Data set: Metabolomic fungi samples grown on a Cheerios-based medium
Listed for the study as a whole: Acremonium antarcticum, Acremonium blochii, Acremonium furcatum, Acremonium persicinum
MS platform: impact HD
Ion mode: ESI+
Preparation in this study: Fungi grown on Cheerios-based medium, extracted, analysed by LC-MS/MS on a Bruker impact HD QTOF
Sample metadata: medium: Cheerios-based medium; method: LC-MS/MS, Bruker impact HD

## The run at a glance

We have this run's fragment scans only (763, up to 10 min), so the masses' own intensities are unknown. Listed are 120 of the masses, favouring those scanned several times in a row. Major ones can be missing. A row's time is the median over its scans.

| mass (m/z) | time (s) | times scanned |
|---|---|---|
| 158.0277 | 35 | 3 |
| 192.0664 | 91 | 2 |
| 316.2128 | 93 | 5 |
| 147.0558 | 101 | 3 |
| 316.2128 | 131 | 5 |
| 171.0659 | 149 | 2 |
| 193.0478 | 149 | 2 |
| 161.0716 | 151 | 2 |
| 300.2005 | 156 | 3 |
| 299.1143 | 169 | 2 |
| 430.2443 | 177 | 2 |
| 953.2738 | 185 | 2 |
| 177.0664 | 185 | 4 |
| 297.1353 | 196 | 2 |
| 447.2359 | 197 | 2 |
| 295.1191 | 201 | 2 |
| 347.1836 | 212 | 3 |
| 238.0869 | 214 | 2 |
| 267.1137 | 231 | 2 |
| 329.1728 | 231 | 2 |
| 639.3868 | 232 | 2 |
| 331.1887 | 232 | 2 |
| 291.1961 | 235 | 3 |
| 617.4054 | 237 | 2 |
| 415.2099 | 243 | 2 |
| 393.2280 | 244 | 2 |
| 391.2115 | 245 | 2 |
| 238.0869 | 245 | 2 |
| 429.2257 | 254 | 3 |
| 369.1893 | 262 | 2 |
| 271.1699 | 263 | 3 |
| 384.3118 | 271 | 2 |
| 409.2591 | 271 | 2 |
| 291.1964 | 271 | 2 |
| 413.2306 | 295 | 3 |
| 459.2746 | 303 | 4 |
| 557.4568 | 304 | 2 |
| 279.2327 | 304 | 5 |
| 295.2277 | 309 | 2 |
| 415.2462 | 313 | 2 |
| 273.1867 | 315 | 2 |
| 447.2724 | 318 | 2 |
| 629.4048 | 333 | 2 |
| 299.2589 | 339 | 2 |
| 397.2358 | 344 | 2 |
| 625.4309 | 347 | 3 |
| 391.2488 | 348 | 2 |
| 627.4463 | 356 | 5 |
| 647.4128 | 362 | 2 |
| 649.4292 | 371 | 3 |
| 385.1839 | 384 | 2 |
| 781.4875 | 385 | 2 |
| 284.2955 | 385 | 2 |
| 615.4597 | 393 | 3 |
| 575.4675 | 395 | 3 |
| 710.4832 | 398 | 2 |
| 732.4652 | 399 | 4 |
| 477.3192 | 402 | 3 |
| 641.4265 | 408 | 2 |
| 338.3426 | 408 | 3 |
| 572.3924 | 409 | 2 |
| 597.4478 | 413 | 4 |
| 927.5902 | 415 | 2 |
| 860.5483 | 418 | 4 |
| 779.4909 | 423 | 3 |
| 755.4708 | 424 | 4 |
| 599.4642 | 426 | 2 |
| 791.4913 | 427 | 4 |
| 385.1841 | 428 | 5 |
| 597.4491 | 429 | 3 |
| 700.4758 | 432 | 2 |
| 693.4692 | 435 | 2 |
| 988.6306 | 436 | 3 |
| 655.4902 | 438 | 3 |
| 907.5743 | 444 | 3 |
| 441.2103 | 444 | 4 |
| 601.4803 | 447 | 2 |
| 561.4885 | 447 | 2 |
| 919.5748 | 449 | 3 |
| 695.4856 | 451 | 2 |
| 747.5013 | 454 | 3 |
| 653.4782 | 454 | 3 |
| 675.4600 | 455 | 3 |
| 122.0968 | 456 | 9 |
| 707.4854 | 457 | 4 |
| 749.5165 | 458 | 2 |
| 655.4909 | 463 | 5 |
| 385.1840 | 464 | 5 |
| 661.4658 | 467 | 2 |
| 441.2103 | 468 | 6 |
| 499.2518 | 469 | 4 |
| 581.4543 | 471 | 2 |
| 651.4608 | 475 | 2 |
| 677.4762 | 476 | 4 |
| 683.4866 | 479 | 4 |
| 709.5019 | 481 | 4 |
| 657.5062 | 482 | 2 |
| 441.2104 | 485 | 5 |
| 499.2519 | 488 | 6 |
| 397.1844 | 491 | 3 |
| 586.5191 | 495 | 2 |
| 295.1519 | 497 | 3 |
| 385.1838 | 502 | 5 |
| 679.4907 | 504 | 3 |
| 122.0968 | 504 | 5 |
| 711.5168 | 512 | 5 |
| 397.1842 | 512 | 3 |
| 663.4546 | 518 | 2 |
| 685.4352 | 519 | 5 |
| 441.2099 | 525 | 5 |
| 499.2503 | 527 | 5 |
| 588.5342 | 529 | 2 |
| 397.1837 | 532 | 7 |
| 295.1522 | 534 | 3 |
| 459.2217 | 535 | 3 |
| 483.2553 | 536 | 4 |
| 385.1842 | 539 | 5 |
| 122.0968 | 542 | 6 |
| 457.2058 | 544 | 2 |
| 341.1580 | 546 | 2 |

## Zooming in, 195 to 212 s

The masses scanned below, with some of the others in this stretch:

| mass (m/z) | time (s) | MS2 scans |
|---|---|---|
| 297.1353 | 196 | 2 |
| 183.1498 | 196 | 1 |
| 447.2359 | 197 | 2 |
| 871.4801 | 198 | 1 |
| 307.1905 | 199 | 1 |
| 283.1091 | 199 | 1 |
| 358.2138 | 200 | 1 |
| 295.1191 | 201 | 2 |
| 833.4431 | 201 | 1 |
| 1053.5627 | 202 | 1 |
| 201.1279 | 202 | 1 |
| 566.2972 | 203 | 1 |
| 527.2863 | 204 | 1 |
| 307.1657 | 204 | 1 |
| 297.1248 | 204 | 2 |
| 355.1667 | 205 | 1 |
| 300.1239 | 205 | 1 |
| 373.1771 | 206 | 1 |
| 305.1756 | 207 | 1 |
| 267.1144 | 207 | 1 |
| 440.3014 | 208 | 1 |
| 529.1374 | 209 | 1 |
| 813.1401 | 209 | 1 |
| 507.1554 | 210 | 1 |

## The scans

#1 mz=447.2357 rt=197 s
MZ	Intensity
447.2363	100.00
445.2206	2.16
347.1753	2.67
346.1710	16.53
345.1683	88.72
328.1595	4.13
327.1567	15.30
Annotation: C23H36NaO7+; most likely C23H36O7 as [M+Na]+. No structure assigned. A better scan would help confirm this. (p = 0.80).
Structure candidates for C23H36O7 [M+Na]+, most likely first:
  pravastatin, CCC(C)C(=O)OC1CC(O)C=C2C=CC(C)C(CCC(O)CC(O)CC(=O)O)C21 (0.24)
  CCC(C)C(=O)OC1CC=CC2=CC(O)C(C)C(CCC(O)CC(O)CC(=O)O)C21 (0.05)
  something else (0.71)
Annotated peaks:
  327.1567 C18H24NaO4+ (C5H12O3 lost)
  345.1683 C18H26NaO5+ (C5H10O2 lost)
  447.2363 C23H36NaO7+ (precursor)

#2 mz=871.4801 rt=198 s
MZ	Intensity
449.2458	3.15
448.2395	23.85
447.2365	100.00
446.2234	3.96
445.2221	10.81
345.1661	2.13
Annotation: Appears at about the same time as scan 1, and together they fit one molecule, C23H36O7, as [M+Na]+ there and [2M+Na]+ here. That would make the ion C46H72NaO14+.
Annotated peaks:
  447.2365 C23H36NaO7+

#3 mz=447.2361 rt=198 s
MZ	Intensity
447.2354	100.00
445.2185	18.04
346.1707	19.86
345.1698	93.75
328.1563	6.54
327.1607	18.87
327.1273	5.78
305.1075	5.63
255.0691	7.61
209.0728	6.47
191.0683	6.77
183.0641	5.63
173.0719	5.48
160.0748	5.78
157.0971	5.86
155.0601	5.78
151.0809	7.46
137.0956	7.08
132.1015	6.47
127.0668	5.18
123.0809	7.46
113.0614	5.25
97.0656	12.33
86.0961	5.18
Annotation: C23H36NaO7+; most likely C23H36O7 as [M+Na]+. No structure assigned. (p = 0.86).
Structure candidates for C23H36O7 [M+Na]+, most likely first:
  pravastatin, CCC(C)C(=O)OC1CC(O)C=C2C=CC(C)C(CCC(O)CC(O)CC(=O)O)C21 (0.29)
  CCC(C)C(=O)OC1CC=CC2=CC(O)C(C)C(CCC(O)CC(O)CC(=O)O)C21 (0.06)
  something else (0.65)
Annotated peaks:
  97.0656 C6H9O+
  123.0809 C8H11O+
  137.0956 C9H13O+
  183.0641 C7H12NaO4+
  191.0683 C9H12NaO3+
  327.1607 C20H23O4+
  447.2354 C23H36NaO7+ (precursor)

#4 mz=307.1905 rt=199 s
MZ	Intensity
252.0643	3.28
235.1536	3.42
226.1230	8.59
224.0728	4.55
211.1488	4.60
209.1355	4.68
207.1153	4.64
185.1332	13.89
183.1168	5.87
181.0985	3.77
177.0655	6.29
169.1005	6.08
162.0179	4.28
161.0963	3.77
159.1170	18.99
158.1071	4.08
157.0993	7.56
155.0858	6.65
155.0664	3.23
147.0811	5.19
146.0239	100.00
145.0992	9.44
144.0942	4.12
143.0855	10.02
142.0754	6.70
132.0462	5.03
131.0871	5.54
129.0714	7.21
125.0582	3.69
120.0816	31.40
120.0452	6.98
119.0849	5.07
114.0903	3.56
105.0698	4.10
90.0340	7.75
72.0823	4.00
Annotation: By mass alone: 159.1170 C12H15+, 143.0855 C11H11+, 120.0816 C8H10N+, 90.0340 C6H4N+.

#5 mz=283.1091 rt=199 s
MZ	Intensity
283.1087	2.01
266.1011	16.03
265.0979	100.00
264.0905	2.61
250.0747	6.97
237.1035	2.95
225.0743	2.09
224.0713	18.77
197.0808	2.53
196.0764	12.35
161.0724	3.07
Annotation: C16H15N2O3+; most likely C16H14N2O3 as [M+H]+. No structure assigned. (p = 0.89).
Annotated peaks:
  196.0764 C13H10NO+ (C3H5NO2 lost)
  224.0713 C14H10NO2+ (C2H5NO lost)
  265.0979 C16H13N2O2+ (H2O lost)
  283.1087 C16H15N2O3+ (precursor)

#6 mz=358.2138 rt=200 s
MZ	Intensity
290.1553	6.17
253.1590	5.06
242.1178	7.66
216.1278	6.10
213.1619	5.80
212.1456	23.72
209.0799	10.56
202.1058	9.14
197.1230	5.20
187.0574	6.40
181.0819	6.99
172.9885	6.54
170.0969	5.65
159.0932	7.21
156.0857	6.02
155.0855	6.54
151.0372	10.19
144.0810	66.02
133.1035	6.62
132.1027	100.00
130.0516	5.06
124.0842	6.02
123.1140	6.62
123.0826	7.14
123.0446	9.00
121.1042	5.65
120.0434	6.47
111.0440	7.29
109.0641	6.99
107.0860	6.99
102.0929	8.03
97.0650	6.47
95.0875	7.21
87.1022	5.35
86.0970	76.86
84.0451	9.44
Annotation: Candidate ion formulas, none certain: C20H28N3O3+ 0.51. Top candidate: [M+H]+ of C20H27N3O3. Under C20H28N3O3+: assigned ions: 253.1590 C18H21O+, 242.1178 C15H16NO2+, 170.0969 C12H12N+, 159.0932 C10H11N2+, 155.0855 C12H11+, 144.0810 C10H10N+, 132.1027 C6H14NO2+, 111.0440 C6H7O2+, 107.0860 C8H11+, 97.0650 C6H9O+, 86.0970 C5H12N+, 84.0451 C4H6NO+.

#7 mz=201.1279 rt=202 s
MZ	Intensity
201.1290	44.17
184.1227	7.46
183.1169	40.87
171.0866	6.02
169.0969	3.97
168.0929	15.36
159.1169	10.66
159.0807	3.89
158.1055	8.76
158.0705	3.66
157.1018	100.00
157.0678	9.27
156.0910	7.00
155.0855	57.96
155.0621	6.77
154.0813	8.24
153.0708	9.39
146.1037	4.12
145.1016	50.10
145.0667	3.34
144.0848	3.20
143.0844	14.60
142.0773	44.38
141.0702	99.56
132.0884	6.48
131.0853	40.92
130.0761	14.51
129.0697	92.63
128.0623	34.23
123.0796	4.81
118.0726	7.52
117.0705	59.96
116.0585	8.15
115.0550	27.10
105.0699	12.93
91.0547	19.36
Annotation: The ion is C14H17O+. (p = 0.99).
Annotated peaks:
  91.0547 C7H7+ (C7H10O lost)
  105.0699 C8H9+ (C6H8O lost)
  115.0550 C9H7+ (C5H10O lost)
  117.0705 C9H9+ (C5H8O lost)
  128.0623 C10H8+•
  129.0697 C10H9+ (C4H8O lost)
  131.0853 C10H11+ (C4H6O lost)
  141.0702 C11H9+ (C3H8O lost)
  142.0773 C11H10+•
  145.1016 C11H13+ (C3H4O lost)
  153.0708 C12H9+
  155.0855 C12H11+ (C2H6O lost)
  157.1018 C12H13+ (C2H4O lost)
  159.1169 C12H15+ (C2H2O lost)
  183.1169 C14H15+ (H2O lost)
  201.1290 C14H17O+ (precursor)

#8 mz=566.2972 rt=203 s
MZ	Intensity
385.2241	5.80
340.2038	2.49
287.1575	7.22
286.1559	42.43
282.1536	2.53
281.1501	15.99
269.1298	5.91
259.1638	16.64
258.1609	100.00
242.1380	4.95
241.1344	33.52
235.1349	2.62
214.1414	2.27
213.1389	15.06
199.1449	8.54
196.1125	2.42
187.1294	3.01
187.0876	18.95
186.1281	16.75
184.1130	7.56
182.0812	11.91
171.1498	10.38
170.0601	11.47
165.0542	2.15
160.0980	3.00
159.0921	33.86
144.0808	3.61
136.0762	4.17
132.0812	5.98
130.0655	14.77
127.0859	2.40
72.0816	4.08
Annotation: Tentatively Psegynamide C, CC(C)C(NC(=O)C(N)Cc1c[nH]c2ccccc12)C(=O)NC(C(=O)NC(Cc1ccc(O)cc1)C(=O)O)C(C)C or a related isomer (C30H39N5O6, [M+H]+). (p = 0.63). Likely class: Polypeptides.
Annotated peaks:
  72.0816 C4H10N+
  130.0655 C9H8N+
  132.0812 C9H10N+
  136.0762 C8H10NO+
  159.0921 C10H11N2+
  170.0601 C11H8NO+
  171.1498 C9H19N2O+
  182.0812 C9H12NO3+
  184.1130 C13H14N+
  186.1281 C13H16N+
  187.0876 C11H11N2O+
  199.1449 C10H19N2O2+
  213.1389 C14H17N2+
  241.1344 C15H17N2O+
  258.1609 C15H20N3O+
  269.1298 C16H17N2O2+
  281.1501 C14H21N2O4+
  286.1559 C16H20N3O2+
  385.2241 C21H29N4O3+ (C9H11NO3 lost)

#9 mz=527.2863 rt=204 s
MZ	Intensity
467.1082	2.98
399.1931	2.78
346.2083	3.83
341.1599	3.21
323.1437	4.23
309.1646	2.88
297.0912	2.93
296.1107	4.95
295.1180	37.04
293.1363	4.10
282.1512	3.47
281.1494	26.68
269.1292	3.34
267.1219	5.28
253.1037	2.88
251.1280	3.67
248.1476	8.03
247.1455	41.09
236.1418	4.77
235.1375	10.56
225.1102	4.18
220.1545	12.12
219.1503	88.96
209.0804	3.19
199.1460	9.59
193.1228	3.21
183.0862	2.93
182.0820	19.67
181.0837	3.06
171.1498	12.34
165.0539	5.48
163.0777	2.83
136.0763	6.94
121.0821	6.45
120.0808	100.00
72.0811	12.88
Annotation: Tentatively Bilaid B, CC(C)C(NC(=O)C(N)Cc1ccccc1)C(=O)NC(C(=O)NC(Cc1ccc(O)cc1)C(=O)O)C(C)C or a related isomer (C28H38N4O6, [M+H]+). (p = 0.61). Likely class: Carboxylic acids and derivatives.
Annotated peaks:
  72.0811 C4H10N+
  120.0808 C8H10N+
  136.0763 C8H10NO+
  171.1498 C9H19N2O+
  182.0820 C9H12NO3+
  219.1503 C13H19N2O+
  247.1455 C14H19N2O2+
  281.1494 C14H21N2O4+
  295.1180 C15H19O6+

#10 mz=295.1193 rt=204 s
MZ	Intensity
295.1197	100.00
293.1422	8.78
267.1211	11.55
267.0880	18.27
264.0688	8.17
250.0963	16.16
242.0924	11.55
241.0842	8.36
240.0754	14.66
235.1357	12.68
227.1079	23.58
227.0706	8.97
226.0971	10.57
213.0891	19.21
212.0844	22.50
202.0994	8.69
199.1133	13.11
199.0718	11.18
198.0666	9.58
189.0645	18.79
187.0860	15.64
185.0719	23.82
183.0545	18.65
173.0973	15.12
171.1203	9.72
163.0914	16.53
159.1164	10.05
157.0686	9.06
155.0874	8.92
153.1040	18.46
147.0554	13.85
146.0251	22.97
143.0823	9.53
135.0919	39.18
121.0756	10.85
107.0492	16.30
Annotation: Mass differences fit C2H4 to 267.0880. By mass alone: 143.0823 C6H11N2O2+, 135.0919 C8H11N2+, 107.0492 C7H7O+.

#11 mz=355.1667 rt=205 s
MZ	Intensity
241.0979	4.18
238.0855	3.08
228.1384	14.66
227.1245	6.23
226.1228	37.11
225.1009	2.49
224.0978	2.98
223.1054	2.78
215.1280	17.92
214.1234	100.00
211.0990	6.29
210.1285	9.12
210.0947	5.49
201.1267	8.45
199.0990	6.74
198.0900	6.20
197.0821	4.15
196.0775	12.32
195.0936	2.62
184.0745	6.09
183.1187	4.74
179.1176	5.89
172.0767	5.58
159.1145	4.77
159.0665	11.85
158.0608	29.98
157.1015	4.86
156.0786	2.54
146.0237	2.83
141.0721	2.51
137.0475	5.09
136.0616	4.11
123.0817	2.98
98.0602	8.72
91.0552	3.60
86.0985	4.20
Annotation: C20H23N2O4+; most likely C20H22N2O4 as [M+H]+. No structure assigned. (p = 0.83).
Structure candidates for C20H22N2O4 [M+H]+, most likely first:
  Asperorydine H, CNc1cccc2c1C(=O)C1C3C(O)=C(C(C)=O)C(=O)N3C(C)(C)C1C2 (0.28)
  CC(=O)C1=C(O)C(Cc2c[nH]c3c(O)ccc(CC=C(C)C)c23)NC1=O (in silico) (0.03)
  CC(=O)C1=C(O)C(Cc2c[nH]c3ccc(O)c(CC=C(C)C)c23)NC1=O (in silico) (0.03)
  something else (0.66)
Annotated peaks:
  98.0602 C5H8NO+
  136.0616 C4H10NO4+
  157.1015 C12H13+ (C8H10N2O4 lost)
  158.0608 C10H8NO+ (C10H15NO3 lost)
  172.0767 C11H10NO+ (C9H13NO3 lost)
  179.1176 C10H15N2O+ (C10H8O3 lost)
  210.1285 C15H16N+ (C5H7NO4 lost)
  214.1234 C14H16NO+ (C6H7NO3 lost)
  226.1228 C15H16NO+ (C5H7NO3 lost)
  228.1384 C15H18NO+ (C5H5NO3 lost)
  241.0979 C14H13N2O2+ (C6H10O2 lost)

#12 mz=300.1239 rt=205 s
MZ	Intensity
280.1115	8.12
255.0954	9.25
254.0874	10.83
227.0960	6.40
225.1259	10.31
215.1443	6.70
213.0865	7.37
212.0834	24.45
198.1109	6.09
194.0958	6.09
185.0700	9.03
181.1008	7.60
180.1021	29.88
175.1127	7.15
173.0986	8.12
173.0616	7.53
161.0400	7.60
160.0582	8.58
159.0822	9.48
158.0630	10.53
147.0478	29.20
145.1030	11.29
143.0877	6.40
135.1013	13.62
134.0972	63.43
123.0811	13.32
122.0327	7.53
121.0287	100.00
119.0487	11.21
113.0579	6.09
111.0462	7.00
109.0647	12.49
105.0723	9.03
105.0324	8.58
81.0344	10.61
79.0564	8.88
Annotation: C17H18NO4+; most likely C17H17NO4 as [M+H]+. No structure assigned. (p = 0.78).
Annotated peaks:
  81.0344 C5H5O+
  109.0647 C7H9O+ (C10H9NO3 lost)
  119.0487 C8H7O+ (C9H11NO3 lost)
  121.0287 C7H5O2+ (C10H13NO2 lost)
  123.0811 C8H11O+ (C9H7NO3 lost)
  134.0972 C9H12N+ (C8H6O4 lost)
  175.1127 C12H15O+ (C5H3NO3 lost)
  180.1021 C10H14NO2+ (C7H4O2 lost)
  212.0834 C14H12O2+•

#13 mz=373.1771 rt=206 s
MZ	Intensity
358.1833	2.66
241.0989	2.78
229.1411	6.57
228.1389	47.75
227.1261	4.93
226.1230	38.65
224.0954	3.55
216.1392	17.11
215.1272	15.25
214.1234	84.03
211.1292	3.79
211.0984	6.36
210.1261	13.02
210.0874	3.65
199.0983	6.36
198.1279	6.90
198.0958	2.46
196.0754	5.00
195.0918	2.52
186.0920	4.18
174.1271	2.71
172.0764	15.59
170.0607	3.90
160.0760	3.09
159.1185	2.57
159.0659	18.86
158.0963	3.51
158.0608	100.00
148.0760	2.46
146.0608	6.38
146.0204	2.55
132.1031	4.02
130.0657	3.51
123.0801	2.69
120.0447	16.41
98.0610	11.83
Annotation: Ion formula probably C20H25N2O5+. (p = 0.57).
Annotated peaks:
  98.0610 C5H8NO+
  120.0447 C7H6NO+
  132.1031 C6H14NO2+
  146.0608 C9H8NO+
  158.0608 C10H8NO+
  172.0764 C11H10NO+
  186.0920 C12H12NO+ (C8H13NO4 lost)
  196.0754 C13H10NO+ (C7H15NO4 lost)
  198.1279 C14H16N+ (C6H9NO5 lost)
  210.1261 C12H18O3+•
  214.1234 C14H16NO+ (C6H9NO4 lost)
  216.1392 C14H18NO+ (C6H7NO4 lost)
  226.1230 C15H16NO+ (C5H9NO4 lost)
  228.1389 C15H18NO+ (C5H7NO4 lost)

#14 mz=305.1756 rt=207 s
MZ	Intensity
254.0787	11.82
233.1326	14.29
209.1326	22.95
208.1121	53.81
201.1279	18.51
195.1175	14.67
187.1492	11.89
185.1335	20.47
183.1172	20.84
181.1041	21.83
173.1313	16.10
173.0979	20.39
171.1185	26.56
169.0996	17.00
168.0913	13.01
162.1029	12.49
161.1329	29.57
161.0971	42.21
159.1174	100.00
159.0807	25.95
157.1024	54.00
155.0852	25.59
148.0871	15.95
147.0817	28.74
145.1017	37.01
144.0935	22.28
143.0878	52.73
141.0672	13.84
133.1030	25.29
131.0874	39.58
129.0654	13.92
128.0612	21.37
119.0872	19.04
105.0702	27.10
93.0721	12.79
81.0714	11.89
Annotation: The ion is C18H25O4+. (p = 0.98).
Annotated peaks:
  105.0702 C8H9+
  145.1017 C11H13+ (C7H12O4 lost)
  147.0817 C10H11O+ (C8H14O3 lost)
  155.0852 C12H11+ (C6H14O4 lost)
  157.1024 C12H13+ (C6H12O4 lost)
  159.0807 C11H11O+ (C7H14O3 lost)
  159.1174 C12H15+ (C6H10O4 lost)
  161.0971 C11H13O+ (C7H12O3 lost)
  161.1329 C12H17+ (C6H8O4 lost)
  183.1172 C14H15+ (C4H10O4 lost)
  185.1335 C14H17+ (C4H8O4 lost)
  187.1492 C14H19+ (C4H6O4 lost)
  195.1175 C15H15+
  201.1279 C14H17O+ (C4H8O3 lost)
  209.1326 C16H17+
  233.1326 C18H17+

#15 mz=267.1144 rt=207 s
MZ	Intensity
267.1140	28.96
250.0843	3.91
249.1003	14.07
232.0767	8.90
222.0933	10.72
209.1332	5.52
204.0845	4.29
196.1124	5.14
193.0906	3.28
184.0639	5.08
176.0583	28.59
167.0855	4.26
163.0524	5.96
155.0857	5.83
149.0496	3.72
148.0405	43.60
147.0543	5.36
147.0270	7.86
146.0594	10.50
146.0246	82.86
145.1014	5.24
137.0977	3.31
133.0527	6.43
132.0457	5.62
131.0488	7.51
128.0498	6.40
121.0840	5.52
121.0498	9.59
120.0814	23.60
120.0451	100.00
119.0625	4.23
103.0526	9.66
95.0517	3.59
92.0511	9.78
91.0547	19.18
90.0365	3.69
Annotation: [M+H]+ of C16H14N2O2, probably O=C1NC(Cc2ccccc2)C(=O)Nc2ccccc21. (p = 0.74).
Structure candidates for C16H14N2O2 [M+H]+, most likely first:
  O=C1NC(Cc2ccccc2)C(=O)Nc2ccccc21 (0.74)
  something else (0.26)
Annotated peaks:
  91.0547 C7H7+ benzyl/tropylium
  120.0451 C7H6NO+ (C9H9NO lost)
  120.0814 C8H10N+ phenylalanine immonium
  128.0498 C9H6N+ (C7H9NO2 lost)
  131.0488 C9H7O+ (C7H8N2O lost)
  132.0457 C8H6NO+ (C8H9NO lost)
  148.0405 C8H6NO2+ (C8H9N lost)
  155.0857 C12H11+ (C4H4N2O2 lost)
  167.0855 C13H11+ (C3H4N2O2 lost)
  176.0583 C9H8N2O2+•
  196.1124 C14H14N+ (C2HNO2 lost)
  232.0767 C16H10NO+ (H2O + NH3 lost)
  267.1140 C16H15N2O2+ (precursor)

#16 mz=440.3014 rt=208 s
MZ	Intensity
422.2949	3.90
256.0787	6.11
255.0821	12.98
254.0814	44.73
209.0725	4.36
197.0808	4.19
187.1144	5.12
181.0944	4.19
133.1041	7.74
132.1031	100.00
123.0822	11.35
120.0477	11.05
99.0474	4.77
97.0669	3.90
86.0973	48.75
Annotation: Ion formula probably C24H42NO6+. (p = 0.86).
Annotated peaks:
  86.0973 C5H12N+
  132.1031 C6H14NO2+
  197.0808 C10H13O4+

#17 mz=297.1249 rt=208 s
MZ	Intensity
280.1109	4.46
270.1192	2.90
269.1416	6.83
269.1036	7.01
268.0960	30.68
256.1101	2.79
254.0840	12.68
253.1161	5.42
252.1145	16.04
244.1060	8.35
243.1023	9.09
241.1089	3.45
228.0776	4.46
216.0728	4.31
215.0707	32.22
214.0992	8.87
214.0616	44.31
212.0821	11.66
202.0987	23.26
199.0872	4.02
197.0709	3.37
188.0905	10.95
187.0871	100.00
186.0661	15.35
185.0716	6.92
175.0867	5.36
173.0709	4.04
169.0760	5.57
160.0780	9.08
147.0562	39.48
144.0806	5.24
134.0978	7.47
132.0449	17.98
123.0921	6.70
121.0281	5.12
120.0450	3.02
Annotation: Ion formula probably C17H17N2O3+. A better scan would help confirm this. (p = 0.81).
Structure candidates for C17H16N2O3 [M+H]+, most likely first:
  14-hydroxy-cyclopeptine, CN1C(=O)c2ccccc2NC(=O)C1Cc1ccc(O)cc1 (0.15)
  something else (0.85)
Annotated peaks:
  121.0281 C7H5O2+ (C10H12N2O lost)
  123.0921 C7H11N2+ (C10H6O3 lost)
  132.0449 C8H6NO+ (C9H11NO2 lost)
  134.0978 C9H12N+ (C8H5NO3 lost)
  144.0806 C10H10N+ (C7H7NO3 lost)
  147.0562 C8H7N2O+ (C9H10O2 lost)
  169.0760 C11H9N2+ (C6H8O3 lost)
  173.0709 C10H9N2O+ (C7H8O2 lost)
  175.0867 C10H11N2O+ (C7H6O2 lost)
  185.0716 C11H9N2O+ (C6H8O2 lost)
  187.0871 C11H11N2O+ (C6H6O2 lost)
  199.0872 C12H11N2O+ (C5H6O2 lost)
  202.0987 C13H14O2+•
  215.0707 C13H11O3+ (C4H6N2 lost)
  243.1023 C15H15O3+ (C2H2N2 lost)

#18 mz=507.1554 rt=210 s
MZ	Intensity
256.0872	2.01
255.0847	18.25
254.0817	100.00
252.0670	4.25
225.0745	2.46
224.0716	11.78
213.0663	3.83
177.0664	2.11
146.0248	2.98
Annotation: Possibly a dimer of the ion at 254.0817. Candidate ion formulas, none certain: C22H27N4O8S+ 0.11.

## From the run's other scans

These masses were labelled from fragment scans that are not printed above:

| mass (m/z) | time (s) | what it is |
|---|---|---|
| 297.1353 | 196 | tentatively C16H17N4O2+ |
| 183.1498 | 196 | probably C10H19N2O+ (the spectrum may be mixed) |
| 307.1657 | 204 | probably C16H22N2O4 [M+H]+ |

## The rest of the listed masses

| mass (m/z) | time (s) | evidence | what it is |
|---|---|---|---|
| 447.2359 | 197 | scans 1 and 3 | probably C23H36O7 [M+Na]+ |
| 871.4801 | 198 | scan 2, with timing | probably [2M+Na]+ of the molecule that gives 447.2359 (C23H36O7) |
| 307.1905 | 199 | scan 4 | unknown |
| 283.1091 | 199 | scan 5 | probably C16H14N2O3 [M+H]+ |
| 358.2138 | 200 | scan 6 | unknown |
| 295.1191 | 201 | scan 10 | unknown |
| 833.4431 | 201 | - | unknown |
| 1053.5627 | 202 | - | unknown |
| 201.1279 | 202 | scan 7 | C14H17O+ |
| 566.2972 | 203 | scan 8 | tentatively Psegynamide C or an isomer, C30H39N5O6 [M+H]+ |
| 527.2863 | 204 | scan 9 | tentatively Bilaid B or an isomer, C28H38N4O6 [M+H]+ |
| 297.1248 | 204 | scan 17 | tentatively C17H17N2O3+ |
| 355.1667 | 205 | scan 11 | probably C20H22N2O4 [M+H]+ |
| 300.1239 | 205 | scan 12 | probably C17H17NO4 [M+H]+ |
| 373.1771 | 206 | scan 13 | tentatively C20H25N2O5+ |
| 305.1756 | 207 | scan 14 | C18H25O4+ |
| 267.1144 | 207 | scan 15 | likely O=C1NC(Cc2ccccc2)C(=O)Nc2ccccc21, C16H14N2O2 [M+H]+ |
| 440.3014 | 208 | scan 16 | tentatively C24H42NO6+ |
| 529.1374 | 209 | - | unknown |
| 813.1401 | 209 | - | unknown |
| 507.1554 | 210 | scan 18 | unknown |

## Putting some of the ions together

- At 197 s, 2 masses probably come from one molecule, C23H36O7: 447.2359 [M+Na]+ and 871.4801 [2M+Na]+.